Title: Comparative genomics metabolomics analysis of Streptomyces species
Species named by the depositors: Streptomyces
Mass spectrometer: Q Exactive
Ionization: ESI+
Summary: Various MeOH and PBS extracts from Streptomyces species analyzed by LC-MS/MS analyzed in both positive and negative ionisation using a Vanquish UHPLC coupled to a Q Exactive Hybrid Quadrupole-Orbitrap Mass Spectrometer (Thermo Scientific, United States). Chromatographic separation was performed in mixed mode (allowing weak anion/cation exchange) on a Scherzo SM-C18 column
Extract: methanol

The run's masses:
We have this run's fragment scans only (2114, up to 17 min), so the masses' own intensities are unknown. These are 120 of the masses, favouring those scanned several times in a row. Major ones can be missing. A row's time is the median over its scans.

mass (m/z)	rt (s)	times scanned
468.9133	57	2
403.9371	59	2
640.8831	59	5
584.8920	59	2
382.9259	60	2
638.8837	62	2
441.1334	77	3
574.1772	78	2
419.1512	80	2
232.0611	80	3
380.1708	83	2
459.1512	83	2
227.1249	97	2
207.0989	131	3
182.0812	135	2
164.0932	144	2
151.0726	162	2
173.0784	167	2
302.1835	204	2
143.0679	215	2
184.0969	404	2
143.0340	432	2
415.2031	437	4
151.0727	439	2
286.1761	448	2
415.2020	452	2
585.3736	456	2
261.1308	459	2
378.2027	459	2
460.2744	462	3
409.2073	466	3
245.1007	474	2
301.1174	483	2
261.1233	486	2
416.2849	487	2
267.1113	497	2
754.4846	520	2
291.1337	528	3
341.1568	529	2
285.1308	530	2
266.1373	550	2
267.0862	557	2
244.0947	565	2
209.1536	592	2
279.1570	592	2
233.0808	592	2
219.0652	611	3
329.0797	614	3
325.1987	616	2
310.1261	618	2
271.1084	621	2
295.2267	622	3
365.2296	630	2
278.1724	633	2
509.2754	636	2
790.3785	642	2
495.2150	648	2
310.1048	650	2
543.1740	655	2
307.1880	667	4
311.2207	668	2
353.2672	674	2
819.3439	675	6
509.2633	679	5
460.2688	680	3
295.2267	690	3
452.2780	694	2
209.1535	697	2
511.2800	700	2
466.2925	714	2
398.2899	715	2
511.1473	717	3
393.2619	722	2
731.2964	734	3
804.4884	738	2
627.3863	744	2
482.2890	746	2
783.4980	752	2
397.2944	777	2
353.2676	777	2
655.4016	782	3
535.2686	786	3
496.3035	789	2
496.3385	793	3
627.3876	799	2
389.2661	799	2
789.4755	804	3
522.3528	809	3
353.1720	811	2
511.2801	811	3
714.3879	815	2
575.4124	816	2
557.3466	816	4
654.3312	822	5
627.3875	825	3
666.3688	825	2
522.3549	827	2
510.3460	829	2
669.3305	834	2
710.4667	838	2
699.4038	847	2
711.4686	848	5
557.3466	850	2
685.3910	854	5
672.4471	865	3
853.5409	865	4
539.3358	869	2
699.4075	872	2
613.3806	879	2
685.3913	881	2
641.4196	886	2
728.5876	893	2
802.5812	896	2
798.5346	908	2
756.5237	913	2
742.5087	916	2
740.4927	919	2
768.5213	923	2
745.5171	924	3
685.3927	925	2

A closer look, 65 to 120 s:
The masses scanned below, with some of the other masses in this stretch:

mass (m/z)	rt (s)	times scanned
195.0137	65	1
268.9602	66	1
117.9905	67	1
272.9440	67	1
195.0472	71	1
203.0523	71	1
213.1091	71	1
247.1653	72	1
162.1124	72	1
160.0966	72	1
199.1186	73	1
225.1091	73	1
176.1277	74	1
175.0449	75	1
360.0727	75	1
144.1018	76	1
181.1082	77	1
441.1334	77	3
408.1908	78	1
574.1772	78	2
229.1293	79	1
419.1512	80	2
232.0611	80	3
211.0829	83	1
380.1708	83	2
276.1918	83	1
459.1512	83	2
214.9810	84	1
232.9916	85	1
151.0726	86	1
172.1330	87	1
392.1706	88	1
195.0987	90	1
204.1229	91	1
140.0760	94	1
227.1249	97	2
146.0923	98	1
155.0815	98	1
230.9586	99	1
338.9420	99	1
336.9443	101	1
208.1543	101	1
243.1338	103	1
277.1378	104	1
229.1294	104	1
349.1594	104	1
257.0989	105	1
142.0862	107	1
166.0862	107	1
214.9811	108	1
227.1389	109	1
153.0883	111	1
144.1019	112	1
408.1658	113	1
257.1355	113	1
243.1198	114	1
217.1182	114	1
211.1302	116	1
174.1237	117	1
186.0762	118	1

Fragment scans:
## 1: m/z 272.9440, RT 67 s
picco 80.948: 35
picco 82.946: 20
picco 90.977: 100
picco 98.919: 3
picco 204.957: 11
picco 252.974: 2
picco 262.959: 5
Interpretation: Reads as inorganic or metal-containing ion.

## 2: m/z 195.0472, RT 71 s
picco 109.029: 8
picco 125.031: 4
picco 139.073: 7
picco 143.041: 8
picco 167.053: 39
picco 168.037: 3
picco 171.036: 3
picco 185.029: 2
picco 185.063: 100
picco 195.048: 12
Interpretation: Losses from the precursor: CO to 167.053. Low-mass fragments fit 109.029 C6H5O2+.

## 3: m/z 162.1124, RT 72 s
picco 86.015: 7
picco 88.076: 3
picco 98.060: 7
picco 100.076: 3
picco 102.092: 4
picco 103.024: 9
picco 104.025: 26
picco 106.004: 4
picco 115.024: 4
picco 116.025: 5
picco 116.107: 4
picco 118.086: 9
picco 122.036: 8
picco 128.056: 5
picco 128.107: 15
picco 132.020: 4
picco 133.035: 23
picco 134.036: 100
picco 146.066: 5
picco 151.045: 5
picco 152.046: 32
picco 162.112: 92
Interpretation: Composition C7H16NO3+; not identified further. A better scan would help confirm this. Much of the strong signal is not assigned to this ion.

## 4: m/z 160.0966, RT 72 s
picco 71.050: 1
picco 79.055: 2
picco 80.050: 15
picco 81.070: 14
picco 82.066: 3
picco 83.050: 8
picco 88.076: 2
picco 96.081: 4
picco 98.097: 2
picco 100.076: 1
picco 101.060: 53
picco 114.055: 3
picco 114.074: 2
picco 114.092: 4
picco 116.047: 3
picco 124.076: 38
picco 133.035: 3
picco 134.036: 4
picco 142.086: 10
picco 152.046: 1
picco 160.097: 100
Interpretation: Ion C7H14NO3+, likely [M+H]+ of C7H13NO3; structure open.
Peaks:
- 160.097 C7H14NO3+ precursor
- 142.086 C7H12NO2+ loss of H2O
- 124.076 C7H10NO+ loss of 2 H2O
- 114.092 C6H12NO+ loss of CH2O2
- 114.055 C5H8NO2+ loss of C2H6O
- 101.060 C5H9O2+ loss of C2H5NO
- 98.097 C6H12N+ loss of CH2O3
- 96.081 C6H10N+ loss of CH2O2 + H2O
- 83.050 C5H7O+ loss of C2H7NO2
- 82.066 C5H8N+ loss of C2H6O3
- 81.070 C6H9+ loss of CH5NO3
- 80.050 C5H6N+

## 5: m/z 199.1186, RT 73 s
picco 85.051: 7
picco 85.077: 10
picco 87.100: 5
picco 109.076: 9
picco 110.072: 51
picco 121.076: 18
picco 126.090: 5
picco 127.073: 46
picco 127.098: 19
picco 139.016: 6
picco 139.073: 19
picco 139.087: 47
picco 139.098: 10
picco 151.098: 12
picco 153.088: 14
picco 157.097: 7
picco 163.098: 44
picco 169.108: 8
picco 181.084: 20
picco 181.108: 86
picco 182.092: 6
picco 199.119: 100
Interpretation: Composition C8H15N4O2+; not identified further.
Peaks:
- 199.119 C8H15N4O2+ precursor
- 182.092 C8H12N3O2+ loss of NH3
- 181.108 C8H13N4O+ loss of H2O
- 181.084 C8H11N3O2+•
- 169.108 C7H13N4O+ loss of CH2O
- 163.098 C8H11N4+ loss of 2 H2O
- 157.097 C7H13N2O2+ loss of CH2N2
- 151.098 C7H11N4+ loss of CH4O2
- 139.098 C6H11N4+ loss of C2H4O2
- 139.087 C7H11N2O+ loss of CH4N2O
- 127.098 C5H11N4+ loss of C3H4O2
- 121.076 C7H9N2+ loss of CH6N2O2
- 110.072 C5H8N3+ loss of C3H7NO2
- 109.076 C6H9N2+ loss of C2H6N2O2
- 85.077 C4H9N2+

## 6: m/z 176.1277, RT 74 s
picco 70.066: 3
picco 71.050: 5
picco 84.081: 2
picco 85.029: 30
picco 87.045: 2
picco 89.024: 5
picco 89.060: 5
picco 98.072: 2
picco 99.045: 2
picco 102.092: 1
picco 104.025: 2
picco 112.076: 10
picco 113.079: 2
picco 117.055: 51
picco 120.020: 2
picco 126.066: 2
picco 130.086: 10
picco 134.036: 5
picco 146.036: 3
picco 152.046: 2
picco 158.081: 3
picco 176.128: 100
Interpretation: Composition C8H18NO3+; not identified further. A better scan would help confirm this.
Peaks:
- 176.128 C8H18NO3+ precursor
- 130.086 C6H12NO2+ loss of C2H6O
- 117.055 C5H9O3+ loss of C3H9N
- 112.076 C6H10NO+
- 99.045 C5H7O2+
- 89.060 C4H9O2+ loss of C4H9NO
- 89.024 C3H5O3+ loss of C5H13N
- 85.029 C4H5O2+
- 71.050 C4H7O+
- 70.066 C4H8N+

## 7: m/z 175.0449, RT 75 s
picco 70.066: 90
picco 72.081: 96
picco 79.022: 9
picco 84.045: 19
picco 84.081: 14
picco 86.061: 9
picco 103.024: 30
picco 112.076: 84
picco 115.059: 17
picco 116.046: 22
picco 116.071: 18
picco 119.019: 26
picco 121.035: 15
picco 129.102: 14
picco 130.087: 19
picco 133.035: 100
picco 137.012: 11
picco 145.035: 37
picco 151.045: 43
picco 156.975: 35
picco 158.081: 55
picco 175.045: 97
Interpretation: Losses from the precursor: CH2O to 145.035, C2H2O to 133.035.

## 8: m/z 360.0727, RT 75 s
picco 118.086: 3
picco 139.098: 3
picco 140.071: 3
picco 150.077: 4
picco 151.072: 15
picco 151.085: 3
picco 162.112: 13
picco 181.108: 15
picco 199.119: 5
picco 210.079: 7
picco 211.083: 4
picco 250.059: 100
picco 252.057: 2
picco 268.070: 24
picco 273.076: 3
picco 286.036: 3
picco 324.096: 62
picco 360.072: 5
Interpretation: Losses from the precursor: HCl to 324.096.

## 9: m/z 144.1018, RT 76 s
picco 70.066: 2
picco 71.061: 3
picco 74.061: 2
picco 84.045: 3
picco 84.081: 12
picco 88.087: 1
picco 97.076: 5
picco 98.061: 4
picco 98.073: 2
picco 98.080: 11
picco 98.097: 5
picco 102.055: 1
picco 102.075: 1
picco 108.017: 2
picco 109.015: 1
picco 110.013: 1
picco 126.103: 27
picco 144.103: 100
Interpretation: Composition C7H14NO2+; not identified further.

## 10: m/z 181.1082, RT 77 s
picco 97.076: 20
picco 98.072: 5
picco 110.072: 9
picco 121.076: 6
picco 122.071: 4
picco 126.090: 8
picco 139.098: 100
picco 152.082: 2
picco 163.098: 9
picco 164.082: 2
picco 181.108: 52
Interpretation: Composition C8H13N4O+; not identified further.
Peaks:
- 181.108 C8H13N4O+ precursor
- 163.098 C8H11N4+ loss of H2O
- 139.098 C6H11N4+ loss of C2H2O
- 121.076 C7H9N2+ loss of CH4N2O
- 110.072 C5H8N3+ loss of C3H5NO
- 98.072 C4H8N3+ loss of C4H5NO
- 97.076 C5H9N2+ loss of C3H4N2O

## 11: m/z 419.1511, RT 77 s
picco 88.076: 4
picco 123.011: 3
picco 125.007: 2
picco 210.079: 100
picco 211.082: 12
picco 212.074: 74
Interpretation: Composition C14H31N2O8S2+; not identified further. Class: Oxazinanes.
Peaks:
- 212.074 C10H14NO2S+
- 210.079 C7H16NO4S+
- 88.076 C4H10NO+

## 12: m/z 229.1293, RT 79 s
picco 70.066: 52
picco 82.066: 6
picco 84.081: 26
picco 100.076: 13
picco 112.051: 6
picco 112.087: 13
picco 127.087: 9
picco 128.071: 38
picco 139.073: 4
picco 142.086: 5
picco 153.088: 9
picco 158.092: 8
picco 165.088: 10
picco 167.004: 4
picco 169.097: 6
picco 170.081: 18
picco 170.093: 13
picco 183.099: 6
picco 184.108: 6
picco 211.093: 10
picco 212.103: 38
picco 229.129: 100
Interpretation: Ion C9H17N4O3+, likely [M+H]+ of C9H16N4O3; structure open. Class: Carboxylic acids and derivatives.
Peaks:
- 229.129 C9H17N4O3+ precursor
- 212.103 C9H14N3O3+ loss of NH3
- 184.108 C8H14N3O2+ loss of CH3NO
- 170.093 C7H12N3O2+ loss of C2H5NO
- 170.081 C8H12NO3+ loss of CH5N3
- 169.097 C8H13N2O2+ loss of CH4N2O
- 158.092 C6H12N3O2+ loss of C3H5NO
- 142.086 C7H12NO2+ loss of C2H5N3O
- 128.071 C6H10NO2+
- 127.087 C6H11N2O+
- 112.087 C5H10N3+
- 112.051 C4H6N3O+
- 100.076 C5H10NO+
- 84.081 C5H10N+
- 82.066 C5H8N+
- 70.066 C4H8N+

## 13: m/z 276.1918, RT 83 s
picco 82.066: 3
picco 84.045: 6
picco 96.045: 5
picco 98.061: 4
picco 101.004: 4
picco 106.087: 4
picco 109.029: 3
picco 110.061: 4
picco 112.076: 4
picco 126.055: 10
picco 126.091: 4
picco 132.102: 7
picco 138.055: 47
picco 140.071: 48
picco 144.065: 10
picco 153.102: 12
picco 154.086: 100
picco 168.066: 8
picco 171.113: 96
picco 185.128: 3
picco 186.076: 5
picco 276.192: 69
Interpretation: Low-mass fragments fit 171.113 C8H15N2O2+, 154.086 C8H12NO2+, 144.065 C6H10NO3+, 140.071 C7H10NO2+, 132.102 C6H14NO2+, 84.045 C4H6NO+. Tentative formulas, best first: C12H26N3O4+, score 0.32.

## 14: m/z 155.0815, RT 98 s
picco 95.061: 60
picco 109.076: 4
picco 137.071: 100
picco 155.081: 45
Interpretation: Ion C7H11N2O2+, likely [M+H]+ of C7H10N2O2; structure open.
Peaks:
- 155.081 C7H11N2O2+ precursor
- 137.071 C7H9N2O+ loss of H2O
- 95.061 C5H7N2+ loss of C2H4O2

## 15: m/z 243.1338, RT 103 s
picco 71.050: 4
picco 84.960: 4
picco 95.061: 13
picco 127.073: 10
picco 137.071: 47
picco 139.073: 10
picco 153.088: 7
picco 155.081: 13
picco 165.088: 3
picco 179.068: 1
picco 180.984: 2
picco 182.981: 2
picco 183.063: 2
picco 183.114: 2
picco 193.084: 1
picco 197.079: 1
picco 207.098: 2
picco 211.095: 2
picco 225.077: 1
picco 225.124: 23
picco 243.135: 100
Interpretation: Composition C11H19N2O4+; not identified further.
Peaks:
- 243.135 C11H19N2O4+ precursor
- 225.124 C11H17N2O3+ loss of H2O
- 183.114 C9H15N2O2+ loss of C2H4O2
- 155.081 C7H11N2O2+ loss of C4H8O2
- 153.088 C4H13N2O4+ loss of C7H6
- 137.071 C7H9N2O+
- 95.061 C5H7N2+
- 71.050 C4H7O+

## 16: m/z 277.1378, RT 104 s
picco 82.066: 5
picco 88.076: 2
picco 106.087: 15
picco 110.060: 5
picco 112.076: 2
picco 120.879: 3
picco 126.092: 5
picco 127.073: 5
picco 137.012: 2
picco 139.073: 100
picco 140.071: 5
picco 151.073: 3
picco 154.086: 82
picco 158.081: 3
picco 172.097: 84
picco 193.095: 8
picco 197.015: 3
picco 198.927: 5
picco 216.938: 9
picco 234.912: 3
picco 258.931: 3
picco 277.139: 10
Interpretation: Possibly a dimer of the ion at 139.073. Low-mass fragments fit 154.086 C8H12NO2+, 110.060 C6H8NO+, 106.087 C4H12NO2+.

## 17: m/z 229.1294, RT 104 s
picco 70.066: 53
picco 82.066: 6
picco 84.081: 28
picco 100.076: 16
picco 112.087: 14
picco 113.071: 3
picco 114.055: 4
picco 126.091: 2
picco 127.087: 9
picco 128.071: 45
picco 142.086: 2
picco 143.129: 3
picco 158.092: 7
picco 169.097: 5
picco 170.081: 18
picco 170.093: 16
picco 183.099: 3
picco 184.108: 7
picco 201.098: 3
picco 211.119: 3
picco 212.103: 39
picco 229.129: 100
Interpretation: Ion C9H17N4O3+, likely [M+H]+ of C9H16N4O3; structure open. Class: Carboxylic acids and derivatives.
Peaks:
- 229.129 C9H17N4O3+ precursor
- 212.103 C9H14N3O3+ loss of NH3
- 211.119 C9H15N4O2+ loss of H2O
- 201.098 C7H13N4O3+ loss of C2H4
- 184.108 C8H14N3O2+ loss of CH3NO
- 170.093 C7H12N3O2+ loss of C2H5NO
- 170.081 C8H12NO3+ loss of CH5N3
- 169.097 C8H13N2O2+ loss of CH4N2O
- 158.092 C6H12N3O2+ loss of C3H5NO
- 143.129 C6H15N4+ loss of C3H2O3
- 142.086 C7H12NO2+ loss of C2H5N3O
- 128.071 C6H10NO2+
- 127.087 C6H11N2O+
- 126.091 C7H12NO+
- 114.055 C5H8NO2+
- 113.071 C5H9N2O+
- 112.087 C5H10N3+
- 100.076 C5H10NO+
- 84.081 C5H10N+
- 82.066 C5H8N+
- 70.066 C4H8N+

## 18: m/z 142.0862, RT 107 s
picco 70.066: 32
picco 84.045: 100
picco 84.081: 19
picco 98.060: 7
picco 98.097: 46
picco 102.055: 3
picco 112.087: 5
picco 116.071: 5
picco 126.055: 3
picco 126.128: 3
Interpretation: Composition C7H12NO2+; not identified further.
Peaks:
- 116.071 C5H10NO2+ loss of C2H2
- 98.097 C6H12N+ loss of CO2
- 98.060 C5H8NO+ loss of C2H4O
- 84.081 C5H10N+ loss of C2H2O2
- 84.045 C4H6NO+ loss of C3H6O
- 70.066 C4H8N+ loss of C3H4O2

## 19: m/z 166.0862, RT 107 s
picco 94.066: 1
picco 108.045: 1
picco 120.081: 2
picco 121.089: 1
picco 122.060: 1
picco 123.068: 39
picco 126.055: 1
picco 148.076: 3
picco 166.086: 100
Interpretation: Ion C9H12NO2+, likely [M+H]+ of C9H11NO2; structure open.
Peaks:
- 166.086 C9H12NO2+ precursor
- 148.076 C9H10NO+ loss of H2O
- 123.068 C7H9NO+•
- 120.081 C8H10N+ loss of CH2O2

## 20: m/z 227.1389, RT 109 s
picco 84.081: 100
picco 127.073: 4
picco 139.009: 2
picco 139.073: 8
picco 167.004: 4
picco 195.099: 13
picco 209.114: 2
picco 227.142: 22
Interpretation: Ion C11H19N2O3+, likely [M+H]+ of C11H18N2O3; structure open. Class: Carboxylic acids and derivatives.
Candidates for C11H18N2O3 [M+H]+, with the chance of each:
- CN1CCCC1C(=O)N1CCCC1C(=O)O (in silico): 17%
- CN1CCCC1C(=O)C1(C(=O)O)CCCN1: 3%
- other: 80%
Peaks:
- 227.142 C11H19N2O3+ precursor
- 84.081 C5H10N+

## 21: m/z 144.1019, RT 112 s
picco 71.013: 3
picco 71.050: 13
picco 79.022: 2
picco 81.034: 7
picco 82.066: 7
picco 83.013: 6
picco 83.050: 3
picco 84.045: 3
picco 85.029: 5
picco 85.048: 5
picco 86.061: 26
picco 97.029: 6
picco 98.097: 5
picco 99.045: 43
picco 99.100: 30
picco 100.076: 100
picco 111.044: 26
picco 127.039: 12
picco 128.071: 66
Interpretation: Composition C7H14NO2+; not identified further.
Peaks:
- 128.071 C6H10NO2+ loss of CH4
- 100.076 C5H10NO+ loss of C2H4O
- 99.045 C5H7O2+ loss of C2H7N
- 98.097 C6H12N+ loss of CH2O2
- 86.061 C4H8NO+ loss of C3H6O
- 85.029 C4H5O2+ loss of C3H9N
- 82.066 C5H8N+ loss of C2H6O2
- 81.034 C5H5O+
- 71.050 C4H7O+ loss of C3H7NO

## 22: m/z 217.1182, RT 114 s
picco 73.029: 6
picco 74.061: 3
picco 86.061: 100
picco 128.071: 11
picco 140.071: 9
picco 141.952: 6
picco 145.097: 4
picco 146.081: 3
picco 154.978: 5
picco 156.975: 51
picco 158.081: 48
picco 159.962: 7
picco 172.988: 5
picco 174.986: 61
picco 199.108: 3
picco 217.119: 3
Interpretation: Composition C9H17N2O4+; not identified further. Class: Carboxylic acids and derivatives.
Peaks:
- 217.119 C9H17N2O4+ precursor
- 158.081 C7H12NO3+ loss of C2H5NO
- 140.071 C7H10NO2+ loss of C2H7NO2
- 128.071 C6H10NO2+ loss of C3H7NO2
- 86.061 C4H8NO+
- 73.029 C3H5O2+

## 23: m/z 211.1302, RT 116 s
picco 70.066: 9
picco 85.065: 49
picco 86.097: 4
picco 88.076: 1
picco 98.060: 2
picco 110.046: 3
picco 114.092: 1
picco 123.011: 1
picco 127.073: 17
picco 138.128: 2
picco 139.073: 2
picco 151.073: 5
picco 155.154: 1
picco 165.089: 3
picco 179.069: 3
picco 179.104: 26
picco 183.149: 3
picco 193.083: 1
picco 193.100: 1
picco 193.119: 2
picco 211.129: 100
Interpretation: Losses from the precursor: CH4O to 179.104. Low-mass fragments fit 138.128 C9H16N+, 85.065 C5H9O+.

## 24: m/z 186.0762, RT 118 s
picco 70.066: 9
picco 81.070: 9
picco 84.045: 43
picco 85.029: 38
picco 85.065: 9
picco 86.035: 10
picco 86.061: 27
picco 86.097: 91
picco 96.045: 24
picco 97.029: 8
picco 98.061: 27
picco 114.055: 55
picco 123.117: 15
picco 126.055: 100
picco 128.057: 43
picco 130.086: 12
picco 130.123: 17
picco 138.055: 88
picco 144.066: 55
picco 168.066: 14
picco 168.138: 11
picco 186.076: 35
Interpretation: Ion C8H12NO4+, likely [M+H-2H2O]+ of C8H15NO6; structure open.
Candidates, with the chance of each:
- N-acetylglucosamine, CC(=O)NC1C(O)OC(CO)C(O)C1O as [M+H-2H2O]+: 23%
- N-Acetyl-D-Mannosamine, CC(=O)NC(C=O)C(O)C(O)C(O)CO as [M+H-2H2O]+: 18%
- CC(=O)NC1C2OCC(O2)C(O)C1O as [M+H-H2O]+: 6%
- 2-Acetamidoglucal, CC(=O)NC1=COC(CO)C(O)C1O as [M+H-H2O]+: 3%
- other: 50%
Peaks:
- 186.076 C8H12NO4+ precursor
- 168.066 C8H10NO3+ loss of H2O
- 144.066 C6H10NO3+ loss of C2H2O
- 138.055 C7H8NO2+ loss of CH4O2
- 130.086 C6H12NO2+ loss of C2O2
- 126.055 C6H8NO2+ loss of C2H4O2
- 114.055 C5H8NO2+ loss of C3H4O2
- 98.061 C5H8NO+ loss of C3H4O3
- 97.029 C5H5O2+ loss of C3H7NO2
- 96.045 C5H6NO+ loss of C3H6O3
- 86.097 C5H12N+ loss of C3O4
- 86.061 C4H8NO+
- 85.065 C5H9O+
- 85.029 C4H5O2+
- 84.045 C4H6NO+
- 81.070 C6H9+
- 70.066 C4H8N+

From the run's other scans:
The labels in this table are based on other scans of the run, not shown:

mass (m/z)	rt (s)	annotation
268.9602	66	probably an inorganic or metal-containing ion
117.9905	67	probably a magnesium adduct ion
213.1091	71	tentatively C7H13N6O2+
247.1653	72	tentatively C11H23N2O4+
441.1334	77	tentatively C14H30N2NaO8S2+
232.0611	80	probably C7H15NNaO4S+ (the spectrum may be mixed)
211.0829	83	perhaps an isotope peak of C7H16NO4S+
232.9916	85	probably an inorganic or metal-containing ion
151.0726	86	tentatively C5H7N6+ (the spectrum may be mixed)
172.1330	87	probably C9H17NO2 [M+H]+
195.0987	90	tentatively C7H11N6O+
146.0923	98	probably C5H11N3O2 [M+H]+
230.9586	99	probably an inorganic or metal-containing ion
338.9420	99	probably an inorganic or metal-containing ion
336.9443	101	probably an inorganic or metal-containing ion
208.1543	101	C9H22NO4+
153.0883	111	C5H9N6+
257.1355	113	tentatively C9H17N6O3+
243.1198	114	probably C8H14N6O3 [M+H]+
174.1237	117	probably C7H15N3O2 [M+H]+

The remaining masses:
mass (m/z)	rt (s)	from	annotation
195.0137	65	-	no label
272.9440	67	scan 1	probably an inorganic or metal-containing ion
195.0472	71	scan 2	no label
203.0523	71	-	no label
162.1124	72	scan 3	probably C7H16NO3+ (the spectrum may be mixed)
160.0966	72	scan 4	probably C7H13NO3 [M+H]+
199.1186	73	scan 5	C8H15N4O2+
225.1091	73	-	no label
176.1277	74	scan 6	probably C8H18NO3+
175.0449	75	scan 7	no label
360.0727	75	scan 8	no label
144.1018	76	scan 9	probably C7H14NO2+
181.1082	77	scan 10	C8H13N4O+
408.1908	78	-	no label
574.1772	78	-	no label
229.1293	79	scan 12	probably C9H16N4O3 [M+H]+
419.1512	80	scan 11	C14H31N2O8S2+
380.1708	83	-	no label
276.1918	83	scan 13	no label
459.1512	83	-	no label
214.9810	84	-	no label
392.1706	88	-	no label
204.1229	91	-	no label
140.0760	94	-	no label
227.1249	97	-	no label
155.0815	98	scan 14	probably C7H10N2O2 [M+H]+
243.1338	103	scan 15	C11H19N2O4+
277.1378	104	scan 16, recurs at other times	no label (perhaps background, or a peak's tail)
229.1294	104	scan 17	probably C9H16N4O3 [M+H]+
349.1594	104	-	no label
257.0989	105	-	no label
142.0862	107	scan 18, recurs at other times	C7H12NO2+ (perhaps background, or a peak's tail)
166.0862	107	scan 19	probably C9H11NO2 [M+H]+
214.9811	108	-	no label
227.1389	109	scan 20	probably C11H18N2O3 [M+H]+
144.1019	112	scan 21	C7H14NO2+
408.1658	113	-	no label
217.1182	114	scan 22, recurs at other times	C9H17N2O4+ (perhaps background, or a peak's tail)
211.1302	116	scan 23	no label
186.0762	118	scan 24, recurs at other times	probably C8H15NO6 [M+H-2H2O]+ (perhaps background, or a peak's tail)